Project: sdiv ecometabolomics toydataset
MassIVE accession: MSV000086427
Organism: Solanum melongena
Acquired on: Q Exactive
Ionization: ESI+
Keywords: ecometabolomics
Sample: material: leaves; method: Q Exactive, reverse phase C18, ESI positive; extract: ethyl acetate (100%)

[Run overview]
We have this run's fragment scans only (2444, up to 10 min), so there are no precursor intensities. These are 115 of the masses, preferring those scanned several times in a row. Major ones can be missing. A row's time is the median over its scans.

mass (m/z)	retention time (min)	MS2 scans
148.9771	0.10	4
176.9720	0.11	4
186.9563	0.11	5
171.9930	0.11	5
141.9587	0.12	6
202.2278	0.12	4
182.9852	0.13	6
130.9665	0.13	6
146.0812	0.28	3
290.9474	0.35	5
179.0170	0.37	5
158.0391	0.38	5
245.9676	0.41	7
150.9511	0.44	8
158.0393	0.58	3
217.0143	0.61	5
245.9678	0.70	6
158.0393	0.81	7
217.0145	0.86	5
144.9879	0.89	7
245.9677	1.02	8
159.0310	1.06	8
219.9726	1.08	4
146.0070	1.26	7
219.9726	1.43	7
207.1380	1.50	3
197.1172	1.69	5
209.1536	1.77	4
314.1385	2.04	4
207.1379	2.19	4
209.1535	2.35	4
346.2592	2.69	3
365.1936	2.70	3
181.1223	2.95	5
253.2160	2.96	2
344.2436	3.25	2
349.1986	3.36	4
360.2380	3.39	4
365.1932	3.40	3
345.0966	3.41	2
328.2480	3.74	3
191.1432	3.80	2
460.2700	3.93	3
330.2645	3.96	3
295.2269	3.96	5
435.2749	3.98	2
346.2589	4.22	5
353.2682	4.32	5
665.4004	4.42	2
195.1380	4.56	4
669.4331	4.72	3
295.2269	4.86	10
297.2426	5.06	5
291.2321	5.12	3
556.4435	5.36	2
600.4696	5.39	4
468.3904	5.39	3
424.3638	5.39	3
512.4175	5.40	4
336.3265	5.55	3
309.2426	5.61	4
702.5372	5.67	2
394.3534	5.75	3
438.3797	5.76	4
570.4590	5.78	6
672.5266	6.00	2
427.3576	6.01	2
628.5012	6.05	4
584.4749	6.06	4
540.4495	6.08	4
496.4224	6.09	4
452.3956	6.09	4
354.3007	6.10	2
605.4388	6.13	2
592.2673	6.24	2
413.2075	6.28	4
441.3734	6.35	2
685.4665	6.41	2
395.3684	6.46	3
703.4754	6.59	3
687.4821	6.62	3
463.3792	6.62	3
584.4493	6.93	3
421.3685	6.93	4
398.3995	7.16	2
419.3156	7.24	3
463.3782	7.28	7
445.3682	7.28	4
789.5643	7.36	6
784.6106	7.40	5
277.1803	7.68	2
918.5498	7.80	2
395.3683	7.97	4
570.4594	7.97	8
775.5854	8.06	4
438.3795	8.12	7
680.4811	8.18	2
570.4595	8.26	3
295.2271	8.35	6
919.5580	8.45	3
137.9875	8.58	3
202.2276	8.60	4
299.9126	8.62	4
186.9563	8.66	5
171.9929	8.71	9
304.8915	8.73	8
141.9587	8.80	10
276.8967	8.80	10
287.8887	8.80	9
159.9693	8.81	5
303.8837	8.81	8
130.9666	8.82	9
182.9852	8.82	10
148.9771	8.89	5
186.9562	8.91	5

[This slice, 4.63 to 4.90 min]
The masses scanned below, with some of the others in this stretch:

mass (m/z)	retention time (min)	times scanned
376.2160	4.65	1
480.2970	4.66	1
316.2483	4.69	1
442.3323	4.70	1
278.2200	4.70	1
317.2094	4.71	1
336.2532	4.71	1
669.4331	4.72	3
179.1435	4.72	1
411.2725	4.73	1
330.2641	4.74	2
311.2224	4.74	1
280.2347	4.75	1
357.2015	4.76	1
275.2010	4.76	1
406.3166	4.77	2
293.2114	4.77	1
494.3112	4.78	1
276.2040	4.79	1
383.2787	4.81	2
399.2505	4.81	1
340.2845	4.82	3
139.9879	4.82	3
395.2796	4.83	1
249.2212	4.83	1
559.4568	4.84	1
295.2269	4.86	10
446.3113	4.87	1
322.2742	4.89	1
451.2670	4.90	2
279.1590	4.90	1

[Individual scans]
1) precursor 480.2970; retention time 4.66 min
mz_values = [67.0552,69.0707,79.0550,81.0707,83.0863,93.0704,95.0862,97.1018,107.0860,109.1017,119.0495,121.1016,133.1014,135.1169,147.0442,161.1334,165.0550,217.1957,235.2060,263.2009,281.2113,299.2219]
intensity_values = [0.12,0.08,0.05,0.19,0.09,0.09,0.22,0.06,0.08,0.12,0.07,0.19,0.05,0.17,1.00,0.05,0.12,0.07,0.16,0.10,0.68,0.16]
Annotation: Tentative composition C26H42NO7+. This scan alone may not settle the call.
Peaks: m/z 299.2219 C17H31O4+; m/z 281.2113 C17H29O3+; m/z 263.2009 C17H27O2+; m/z 235.2060 C16H27O+; m/z 217.1957 C16H25+; m/z 165.0550 C9H9O3+; m/z 161.1334 C12H17+; m/z 147.0442 C9H7O2+; m/z 135.1169 C10H15+; m/z 133.1014 C10H13+; m/z 121.1016 C9H13+; m/z 119.0495 C8H7O+; m/z 109.1017 C8H13+; m/z 107.0860 C8H11+; m/z 97.1018 C7H13+; m/z 95.0862 C7H11+; m/z 93.0704 C7H9+; m/z 83.0863 C6H11+; m/z 81.0707 C6H9+; m/z 79.0550 C6H7+; m/z 69.0707 C5H9+; m/z 67.0552 C5H7+

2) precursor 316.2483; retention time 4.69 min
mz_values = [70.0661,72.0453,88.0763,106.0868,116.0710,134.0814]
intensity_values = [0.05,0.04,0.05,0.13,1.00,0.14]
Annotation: Composition C17H34NO4+; not identified further. Class: Fatty Acyls.
Peaks: m/z 134.0814 C5H12NO3+; m/z 116.0710 C5H10NO2+; m/z 106.0868 C4H12NO2+; m/z 88.0763 C4H10NO+; m/z 72.0453 C3H6NO+; m/z 70.0661 C4H8N+

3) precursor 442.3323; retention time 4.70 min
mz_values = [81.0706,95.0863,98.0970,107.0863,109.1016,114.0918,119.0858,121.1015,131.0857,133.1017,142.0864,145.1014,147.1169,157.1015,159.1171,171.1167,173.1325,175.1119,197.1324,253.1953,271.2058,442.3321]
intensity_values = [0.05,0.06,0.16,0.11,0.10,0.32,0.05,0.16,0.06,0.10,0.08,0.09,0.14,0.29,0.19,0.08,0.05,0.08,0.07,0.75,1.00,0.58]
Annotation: Likely formula C28H43NO3 ([M+H]+, ion C28H44NO3+). Class: Steroids and steroid derivatives.
Possible structures for C28H43NO3 [M+H]+ (probability): CC1CCC2(OC3CC4C5CC=C6CC(O)CCC6(C)C5CCC4(C)C3C2C)N(C=O)C1 (in silico) 0.12; CC1CCC2(NC1)OC1CC3C4CC=C5CC(OC=O)CCC5(C)C4CCC3(C)C1C2C (in silico) 0.03; something else 0.85
Peaks: m/z 442.3321 precursor; m/z 271.2058 C19H27O+; m/z 253.1953 C19H25+; m/z 197.1324 C15H17+; m/z 175.1119 C12H15O+; m/z 173.1325 C13H17+; m/z 171.1167 C13H15+; m/z 159.1171 C12H15+; m/z 157.1015 C12H13+; m/z 147.1169 C11H15+; m/z 145.1014 C11H13+; m/z 142.0864 C7H12NO2+; m/z 133.1017 C10H13+; m/z 131.0857 C10H11+; m/z 121.1015 C9H13+; m/z 119.0858 C9H11+; m/z 114.0918 C6H12NO+; m/z 109.1016 C8H13+; m/z 107.0863 C8H11+; m/z 98.0970 C6H12N+; m/z 95.0863 C7H11+; m/z 81.0706 C6H9+

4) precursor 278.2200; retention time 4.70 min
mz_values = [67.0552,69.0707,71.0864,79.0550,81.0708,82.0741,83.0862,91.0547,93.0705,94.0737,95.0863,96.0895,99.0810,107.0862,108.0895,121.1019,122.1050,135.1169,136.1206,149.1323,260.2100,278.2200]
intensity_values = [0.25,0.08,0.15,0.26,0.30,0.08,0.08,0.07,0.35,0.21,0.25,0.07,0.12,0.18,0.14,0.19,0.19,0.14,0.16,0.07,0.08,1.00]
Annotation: Composition C18H29O2+; not identified further. What was isolated is the M+1 isotope of that ion.

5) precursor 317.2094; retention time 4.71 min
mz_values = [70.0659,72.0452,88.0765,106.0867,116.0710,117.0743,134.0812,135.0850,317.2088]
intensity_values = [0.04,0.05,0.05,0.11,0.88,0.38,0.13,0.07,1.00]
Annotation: Composition C18H30NaO3+; not identified further. Another ion of the same compound would help confirm this. Much of the strong signal is not assigned to this ion.

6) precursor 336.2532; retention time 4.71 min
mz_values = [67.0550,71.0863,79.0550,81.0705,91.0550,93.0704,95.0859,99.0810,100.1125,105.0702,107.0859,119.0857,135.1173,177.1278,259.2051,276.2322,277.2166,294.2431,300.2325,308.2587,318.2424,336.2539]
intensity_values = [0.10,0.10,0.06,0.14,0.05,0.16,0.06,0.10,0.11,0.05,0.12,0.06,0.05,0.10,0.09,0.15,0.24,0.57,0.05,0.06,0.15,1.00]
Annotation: Composition C20H34NO3+; not identified further.
Peaks: m/z 336.2539 precursor; m/z 308.2587 C19H34NO2+; m/z 300.2325 C20H30NO+; m/z 294.2431 C18H32NO2+; m/z 277.2166 C18H29O2+; m/z 276.2322 C18H30NO+; m/z 177.1278 C12H17O+; m/z 135.1173 C10H15+; m/z 119.0857 C9H11+; m/z 107.0859 C8H11+; m/z 105.0702 C8H9+; m/z 100.1125 C6H14N+; m/z 99.0810 C6H11O+; m/z 95.0859 C7H11+; m/z 93.0704 C7H9+; m/z 91.0550 C7H7+; m/z 81.0705 C6H9+; m/z 79.0550 C6H7+; m/z 71.0863 C5H11+; m/z 67.0550 C5H7+

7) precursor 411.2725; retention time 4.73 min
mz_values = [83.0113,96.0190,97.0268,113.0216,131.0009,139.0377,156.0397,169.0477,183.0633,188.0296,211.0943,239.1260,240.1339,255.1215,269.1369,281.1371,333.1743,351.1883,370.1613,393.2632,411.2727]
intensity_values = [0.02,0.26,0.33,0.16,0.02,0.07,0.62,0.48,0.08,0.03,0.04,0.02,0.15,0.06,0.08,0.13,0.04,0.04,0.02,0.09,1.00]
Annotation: Likely formula C21H40O6 ([M+Na]+, ion C21H40NaO6+).
Peaks: m/z 411.2727 precursor; m/z 393.2632 C21H38NaO5+; m/z 281.1371 C13H22NaO5+; m/z 269.1369 C12H22NaO5+; m/z 255.1215 C11H20NaO5+; m/z 211.0943 C9H16NaO4+; m/z 183.0633 C7H12NaO4+; m/z 169.0477 C6H10NaO4+; m/z 139.0377 C5H8NaO3+; m/z 113.0216 C3H6NaO3+; m/z 97.0268 C3H6NaO2+

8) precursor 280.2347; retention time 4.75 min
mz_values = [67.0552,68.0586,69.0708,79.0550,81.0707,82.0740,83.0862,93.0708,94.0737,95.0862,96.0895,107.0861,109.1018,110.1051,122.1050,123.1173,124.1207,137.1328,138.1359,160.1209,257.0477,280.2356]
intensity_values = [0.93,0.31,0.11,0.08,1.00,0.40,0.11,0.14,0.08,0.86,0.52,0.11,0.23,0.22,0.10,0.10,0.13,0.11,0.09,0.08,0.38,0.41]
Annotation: Composition C18H31O2+; not identified further. Class: Fatty Acyls. What was isolated is the M+1 isotope of that ion.

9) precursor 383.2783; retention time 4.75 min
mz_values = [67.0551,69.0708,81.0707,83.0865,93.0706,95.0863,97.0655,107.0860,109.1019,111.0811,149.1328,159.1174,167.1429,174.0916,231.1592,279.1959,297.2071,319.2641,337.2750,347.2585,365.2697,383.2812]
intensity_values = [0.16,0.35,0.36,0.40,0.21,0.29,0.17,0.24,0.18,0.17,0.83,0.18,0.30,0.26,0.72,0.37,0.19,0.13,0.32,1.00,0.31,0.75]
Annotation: Composition C22H39O5+; not identified further.
Peaks: m/z 383.2812 precursor; m/z 365.2697 C22H37O4+; m/z 347.2585 C22H35O3+; m/z 337.2750 C21H37O3+; m/z 319.2641 C21H35O2+; m/z 297.2071 C17H29O4+; m/z 279.1959 C17H27O3+; m/z 231.1592 C12H23O4+; m/z 167.1429 C11H19O+; m/z 159.1174 C12H15+; m/z 149.1328 C11H17+; m/z 111.0811 C7H11O+; m/z 109.1019 C8H13+; m/z 107.0860 C8H11+; m/z 97.0655 C6H9O+; m/z 95.0863 C7H11+; m/z 93.0706 C7H9+; m/z 83.0865 C6H11+; m/z 81.0707 C6H9+; m/z 69.0708 C5H9+; m/z 67.0551 C5H7+

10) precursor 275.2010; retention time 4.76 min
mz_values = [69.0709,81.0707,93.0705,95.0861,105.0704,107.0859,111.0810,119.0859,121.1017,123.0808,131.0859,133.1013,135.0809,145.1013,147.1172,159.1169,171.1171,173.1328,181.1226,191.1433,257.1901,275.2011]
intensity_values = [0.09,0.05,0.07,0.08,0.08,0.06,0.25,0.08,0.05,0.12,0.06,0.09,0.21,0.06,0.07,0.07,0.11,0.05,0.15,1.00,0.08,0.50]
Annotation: Composition C18H27O2+; not identified further.
Peaks: m/z 275.2011 precursor; m/z 257.1901 C18H25O+; m/z 191.1433 C13H19O+; m/z 181.1226 C11H17O2+; m/z 173.1328 C13H17+; m/z 171.1171 C13H15+; m/z 159.1169 C12H15+; m/z 147.1172 C11H15+; m/z 145.1013 C11H13+; m/z 135.0809 C9H11O+; m/z 133.1013 C10H13+; m/z 131.0859 C10H11+; m/z 123.0808 C8H11O+; m/z 121.1017 C9H13+; m/z 119.0859 C9H11+; m/z 111.0810 C7H11O+; m/z 107.0859 C8H11+; m/z 105.0704 C8H9+; m/z 95.0861 C7H11+; m/z 93.0705 C7H9+; m/z 81.0707 C6H9+; m/z 69.0709 C5H9+

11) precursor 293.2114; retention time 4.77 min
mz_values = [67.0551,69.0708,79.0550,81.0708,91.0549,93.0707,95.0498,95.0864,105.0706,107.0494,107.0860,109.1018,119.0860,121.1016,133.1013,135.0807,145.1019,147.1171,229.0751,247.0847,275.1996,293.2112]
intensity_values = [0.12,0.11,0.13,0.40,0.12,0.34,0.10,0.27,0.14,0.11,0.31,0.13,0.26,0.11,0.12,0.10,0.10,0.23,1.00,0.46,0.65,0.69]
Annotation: Composition C18H29O3+; not identified further.
Peaks: m/z 293.2112 precursor; m/z 147.1171 C11H15+; m/z 145.1019 C11H13+; m/z 135.0807 C9H11O+; m/z 133.1013 C10H13+; m/z 121.1016 C9H13+; m/z 119.0860 C9H11+; m/z 109.1018 C8H13+; m/z 107.0860 C8H11+; m/z 107.0494 C7H7O+; m/z 105.0706 C8H9+; m/z 95.0864 C7H11+; m/z 95.0498 C6H7O+; m/z 93.0707 C7H9+; m/z 91.0549 C7H7+; m/z 81.0708 C6H9+; m/z 79.0550 C6H7+; m/z 69.0708 C5H9+; m/z 67.0551 C5H7+

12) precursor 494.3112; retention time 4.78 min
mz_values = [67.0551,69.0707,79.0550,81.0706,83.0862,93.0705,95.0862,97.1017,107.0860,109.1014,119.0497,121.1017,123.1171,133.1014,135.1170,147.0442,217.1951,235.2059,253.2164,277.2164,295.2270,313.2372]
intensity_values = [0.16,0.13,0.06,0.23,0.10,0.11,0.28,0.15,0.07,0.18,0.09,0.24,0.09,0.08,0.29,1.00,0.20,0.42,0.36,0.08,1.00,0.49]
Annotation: Likely formula C27H40O7 ([M+NH4]+, ion C27H44NO7+).
Peaks: m/z 313.2372 C18H33O4+; m/z 295.2270 C18H31O3+; m/z 277.2164 C18H29O2+; m/z 253.2164 C16H29O2+; m/z 235.2059 C16H27O+; m/z 217.1951 C16H25+; m/z 147.0442 C9H7O2+; m/z 135.1170 C10H15+; m/z 133.1014 C10H13+; m/z 123.1171 C9H15+; m/z 121.1017 C9H13+; m/z 119.0497 C8H7O+; m/z 109.1014 C8H13+; m/z 107.0860 C8H11+; m/z 97.1017 C7H13+; m/z 95.0862 C7H11+; m/z 93.0705 C7H9+; m/z 83.0862 C6H11+; m/z 81.0706 C6H9+; m/z 79.0550 C6H7+; m/z 69.0707 C5H9+; m/z 67.0551 C5H7+

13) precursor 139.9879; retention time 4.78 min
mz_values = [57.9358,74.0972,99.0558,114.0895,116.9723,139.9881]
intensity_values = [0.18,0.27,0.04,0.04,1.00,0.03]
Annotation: Reads as inorganic or metal-containing ion. This scan alone may not settle the call.

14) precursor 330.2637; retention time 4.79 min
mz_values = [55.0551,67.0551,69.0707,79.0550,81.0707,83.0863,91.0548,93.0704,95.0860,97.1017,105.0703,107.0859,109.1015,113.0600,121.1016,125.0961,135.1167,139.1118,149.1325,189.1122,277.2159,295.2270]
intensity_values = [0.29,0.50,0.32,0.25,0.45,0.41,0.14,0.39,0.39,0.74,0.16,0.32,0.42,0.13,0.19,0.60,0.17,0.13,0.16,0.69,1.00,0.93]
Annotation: Likely formula C18H32O4 ([M+NH4]+, ion C18H36NO4+).
Peaks: m/z 295.2270 C18H31O3+; m/z 189.1122 C9H17O4+; m/z 149.1325 C11H17+; m/z 139.1118 C9H15O+; m/z 135.1167 C10H15+; m/z 125.0961 C8H13O+; m/z 121.1016 C9H13+; m/z 113.0600 C6H9O2+; m/z 109.1015 C8H13+; m/z 107.0859 C8H11+; m/z 105.0703 C8H9+; m/z 97.1017 C7H13+; m/z 95.0860 C7H11+; m/z 93.0704 C7H9+; m/z 91.0548 C7H7+; m/z 83.0863 C6H11+; m/z 81.0707 C6H9+; m/z 79.0550 C6H7+; m/z 69.0707 C5H9+; m/z 67.0551 C5H7+; m/z 55.0551 C4H7+

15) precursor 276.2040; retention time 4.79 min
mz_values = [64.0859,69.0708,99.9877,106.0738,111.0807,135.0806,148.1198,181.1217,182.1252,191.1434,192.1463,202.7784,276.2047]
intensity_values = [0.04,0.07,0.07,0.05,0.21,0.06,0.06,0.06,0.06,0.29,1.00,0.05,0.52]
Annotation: Composition C18H27O2+; not identified further. What was isolated is the M+1 isotope of that ion.

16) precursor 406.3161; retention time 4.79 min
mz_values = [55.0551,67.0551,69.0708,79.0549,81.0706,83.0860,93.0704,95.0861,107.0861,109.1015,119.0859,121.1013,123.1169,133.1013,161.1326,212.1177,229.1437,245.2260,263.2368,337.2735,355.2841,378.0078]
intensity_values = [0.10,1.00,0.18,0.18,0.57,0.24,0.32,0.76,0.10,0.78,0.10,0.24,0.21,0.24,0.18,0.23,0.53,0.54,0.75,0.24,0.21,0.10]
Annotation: Appears at about the same time as scan 7, and the two masses fit one molecule, C21H40O6, as [M+Na]+ there and [M+NH4]+ here. The ion is then C21H44NO6+.
Peaks: m/z 161.1326 C12H17+; m/z 133.1013 C10H13+; m/z 123.1169 C9H15+; m/z 121.1013 C9H13+; m/z 119.0859 C9H11+; m/z 109.1015 C8H13+; m/z 107.0861 C8H11+; m/z 95.0861 C7H11+; m/z 93.0704 C7H9+; m/z 83.0860 C6H11+; m/z 81.0706 C6H9+; m/z 79.0549 C6H7+; m/z 69.0708 C5H9+; m/z 67.0551 C5H7+; m/z 55.0551 C4H7+

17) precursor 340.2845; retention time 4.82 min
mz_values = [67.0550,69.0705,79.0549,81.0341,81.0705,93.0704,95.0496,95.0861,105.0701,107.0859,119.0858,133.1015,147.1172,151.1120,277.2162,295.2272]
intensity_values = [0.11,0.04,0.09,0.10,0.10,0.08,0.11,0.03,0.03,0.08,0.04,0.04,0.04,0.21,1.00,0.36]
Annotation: Likely formula C20H34O3 ([M+NH4]+, ion C20H38NO3+).
Peaks: m/z 295.2272 C18H31O3+; m/z 277.2162 C18H29O2+; m/z 151.1120 C10H15O+; m/z 107.0859 C8H11+; m/z 95.0496 C6H7O+; m/z 93.0704 C7H9+; m/z 81.0705 C6H9+; m/z 81.0341 C5H5O+; m/z 79.0549 C6H7+; m/z 67.0550 C5H7+

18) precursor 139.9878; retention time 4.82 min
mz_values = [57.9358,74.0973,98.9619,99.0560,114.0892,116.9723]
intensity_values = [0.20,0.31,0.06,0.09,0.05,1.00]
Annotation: Reads as inorganic or metal-containing ion. This scan alone may not settle the call.

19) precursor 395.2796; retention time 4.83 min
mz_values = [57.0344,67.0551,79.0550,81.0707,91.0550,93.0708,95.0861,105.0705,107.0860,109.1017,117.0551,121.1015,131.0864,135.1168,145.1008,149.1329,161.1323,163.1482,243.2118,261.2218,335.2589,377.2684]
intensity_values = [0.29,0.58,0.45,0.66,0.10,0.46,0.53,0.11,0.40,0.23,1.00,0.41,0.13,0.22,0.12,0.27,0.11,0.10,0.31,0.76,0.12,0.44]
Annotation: Composition C23H39O5+; not identified further. Class: Glycerolipids.
Peaks: m/z 335.2589 C21H35O3+; m/z 261.2218 C18H29O+; m/z 243.2118 C18H27+; m/z 163.1482 C12H19+; m/z 161.1323 C12H17+; m/z 149.1329 C11H17+; m/z 145.1008 C11H13+; m/z 135.1168 C10H15+; m/z 131.0864 C10H11+; m/z 121.1015 C9H13+; m/z 117.0551 C5H9O3+; m/z 109.1017 C8H13+; m/z 107.0860 C8H11+; m/z 105.0705 C8H9+; m/z 95.0861 C7H11+; m/z 93.0708 C7H9+; m/z 91.0550 C7H7+; m/z 81.0707 C6H9+; m/z 79.0550 C6H7+; m/z 67.0551 C5H7+; m/z 57.0344 C3H5O+

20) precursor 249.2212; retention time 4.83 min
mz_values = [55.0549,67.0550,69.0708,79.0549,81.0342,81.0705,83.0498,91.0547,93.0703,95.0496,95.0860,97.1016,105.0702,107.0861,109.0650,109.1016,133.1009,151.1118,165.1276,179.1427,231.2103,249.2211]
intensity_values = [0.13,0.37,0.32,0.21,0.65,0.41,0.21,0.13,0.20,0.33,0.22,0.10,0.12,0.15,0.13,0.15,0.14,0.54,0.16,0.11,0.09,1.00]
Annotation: Composition C17H29O+; not identified further.
Peaks: m/z 249.2211 precursor; m/z 179.1427 C12H19O+; m/z 165.1276 C11H17O+; m/z 151.1118 C10H15O+; m/z 133.1009 C10H13+; m/z 109.1016 C8H13+; m/z 109.0650 C7H9O+; m/z 107.0861 C8H11+; m/z 105.0702 C8H9+; m/z 97.1016 C7H13+; m/z 95.0860 C7H11+; m/z 95.0496 C6H7O+; m/z 93.0703 C7H9+; m/z 91.0547 C7H7+; m/z 83.0498 C5H7O+; m/z 81.0705 C6H9+; m/z 81.0342 C5H5O+; m/z 79.0549 C6H7+; m/z 69.0708 C5H9+; m/z 67.0550 C5H7+; m/z 55.0549 C4H7+

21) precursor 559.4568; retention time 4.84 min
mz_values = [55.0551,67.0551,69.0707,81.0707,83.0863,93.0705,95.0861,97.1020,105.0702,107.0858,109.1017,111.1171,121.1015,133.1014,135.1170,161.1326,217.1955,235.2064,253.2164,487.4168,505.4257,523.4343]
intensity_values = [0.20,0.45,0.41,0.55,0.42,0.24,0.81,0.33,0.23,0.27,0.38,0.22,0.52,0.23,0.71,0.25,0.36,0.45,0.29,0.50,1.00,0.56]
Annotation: Likely formula C32H62O7 ([M+H]+, ion C32H63O7+). Class: Fatty Acyls.
Possible structures for C32H62O7 [M+H]+ (probability): O=C(O)CCCCCCCCC(O)CCCCCCOC(=O)CCCCCCCCC(O)CCCCCCO 0.10; O=C(O)CCCCCCCCC(CCCCCCO)OC(=O)CCCCCCCCC(O)CCCCCCO 0.06; something else 0.84
Peaks: m/z 505.4257 C32H57O4+; m/z 487.4168 C32H55O3+; m/z 253.2164 C16H29O2+; m/z 235.2064 C16H27O+; m/z 217.1955 C16H25+; m/z 161.1326 C12H17+; m/z 135.1170 C10H15+; m/z 133.1014 C10H13+; m/z 121.1015 C9H13+; m/z 111.1171 C8H15+; m/z 109.1017 C8H13+; m/z 107.0858 C8H11+; m/z 105.0702 C8H9+; m/z 97.1020 C7H13+; m/z 95.0861 C7H11+; m/z 93.0705 C7H9+; m/z 83.0863 C6H11+; m/z 81.0707 C6H9+; m/z 69.0707 C5H9+; m/z 67.0551 C5H7+; m/z 55.0551 C4H7+

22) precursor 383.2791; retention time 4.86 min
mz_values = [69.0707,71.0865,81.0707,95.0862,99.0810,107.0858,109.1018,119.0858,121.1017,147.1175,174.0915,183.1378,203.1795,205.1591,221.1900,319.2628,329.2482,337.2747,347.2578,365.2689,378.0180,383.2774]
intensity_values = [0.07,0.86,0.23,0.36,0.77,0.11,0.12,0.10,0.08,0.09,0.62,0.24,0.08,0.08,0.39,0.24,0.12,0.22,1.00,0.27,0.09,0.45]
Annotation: Likely formula C22H38O5 ([M+H]+, ion C22H39O5+).
Possible structures for C22H38O5 [M+H]+ (probability): CCCCCC(=O)CCC1C(O)CC(=O)C1CCCCCCCCC(=O)O 0.05; CC(C)CCC(=O)C1=C(O)C(O)(C(O)CCC(C)C)C(CCC(C)C)C1=O 0.04; CCC(C)(C)C(=O)CCC1C(O)CC(=O)C1CCCCCCCCC(=O)O 0.03; something else 0.88
Peaks: m/z 383.2774 precursor; m/z 365.2689 C22H37O4+; m/z 337.2747 C21H37O3+; m/z 329.2482 C22H33O2+; m/z 221.1900 C15H25O+; m/z 205.1591 C14H21O+; m/z 203.1795 C15H23+; m/z 183.1378 C11H19O2+; m/z 147.1175 C11H15+; m/z 121.1017 C9H13+; m/z 119.0858 C9H11+; m/z 109.1018 C8H13+; m/z 107.0858 C8H11+; m/z 99.0810 C6H11O+; m/z 95.0862 C7H11+; m/z 81.0707 C6H9+; m/z 71.0865 C5H11+; m/z 69.0707 C5H9+

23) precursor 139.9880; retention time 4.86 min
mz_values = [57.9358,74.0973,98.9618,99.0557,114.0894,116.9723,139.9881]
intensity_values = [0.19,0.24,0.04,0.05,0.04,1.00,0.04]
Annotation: Reads as inorganic or metal-containing ion. This scan alone may not settle the call.

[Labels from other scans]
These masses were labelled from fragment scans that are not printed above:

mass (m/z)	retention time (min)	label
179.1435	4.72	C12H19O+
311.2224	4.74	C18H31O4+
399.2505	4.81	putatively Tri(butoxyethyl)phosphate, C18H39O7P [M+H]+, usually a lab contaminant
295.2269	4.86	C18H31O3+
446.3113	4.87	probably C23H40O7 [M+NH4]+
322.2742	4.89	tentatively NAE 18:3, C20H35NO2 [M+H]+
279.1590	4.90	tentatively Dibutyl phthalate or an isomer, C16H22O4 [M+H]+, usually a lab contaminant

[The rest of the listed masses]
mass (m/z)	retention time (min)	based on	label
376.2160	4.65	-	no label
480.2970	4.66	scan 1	tentatively C26H42NO7+
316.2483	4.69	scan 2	C17H34NO4+
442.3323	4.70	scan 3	probably C28H43NO3 [M+H]+
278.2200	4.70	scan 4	perhaps an isotope peak of C18H29O2+
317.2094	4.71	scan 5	probably C18H30NaO3+ (the spectrum may be mixed)
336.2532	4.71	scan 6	C20H34NO3+
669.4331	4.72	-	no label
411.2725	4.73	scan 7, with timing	probably [M+Na]+ of the molecule that gives 406.3166 (C21H40O6)
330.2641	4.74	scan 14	probably C18H32O4 [M+NH4]+
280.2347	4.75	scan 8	perhaps an isotope peak of C18H31O2+
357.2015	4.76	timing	probably [M+2Na-H]+ of the molecule that gives 330.2641 (C18H32O4)
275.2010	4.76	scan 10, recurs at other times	C18H27O2+ (perhaps background, or a peak's tail)
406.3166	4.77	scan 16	probably C21H40O6 [M+NH4]+
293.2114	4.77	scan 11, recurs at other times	C18H29O3+ (perhaps background, or a peak's tail)
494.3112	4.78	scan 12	probably C27H40O7 [M+NH4]+
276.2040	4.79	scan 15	perhaps an isotope peak of C18H27O2+
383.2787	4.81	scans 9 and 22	probably C22H38O5 [M+H]+
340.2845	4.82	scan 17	probably C20H34O3 [M+NH4]+
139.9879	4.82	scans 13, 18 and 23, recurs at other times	probably an inorganic or metal-containing ion (perhaps background, or a peak's tail)
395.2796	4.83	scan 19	C23H39O5+
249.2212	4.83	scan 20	C17H29O+
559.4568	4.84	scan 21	probably C32H62O7 [M+H]+
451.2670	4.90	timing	probably [M+Na]+ of the molecule that gives 446.3113 (C23H40O7)

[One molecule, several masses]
- At 4.74 min, 2 masses probably come from one molecule, C18H32O4: 330.2641 [M+NH4]+ and 357.2015 [M+2Na-H]+.
- At 4.77 min, 2 masses probably come from one molecule, C21H40O6: 406.3166 [M+NH4]+ and 411.2725 [M+Na]+.
- At 4.87 min, 2 masses probably come from one molecule, C23H40O7: 446.3113 [M+NH4]+ and 451.2670 [M+Na]+.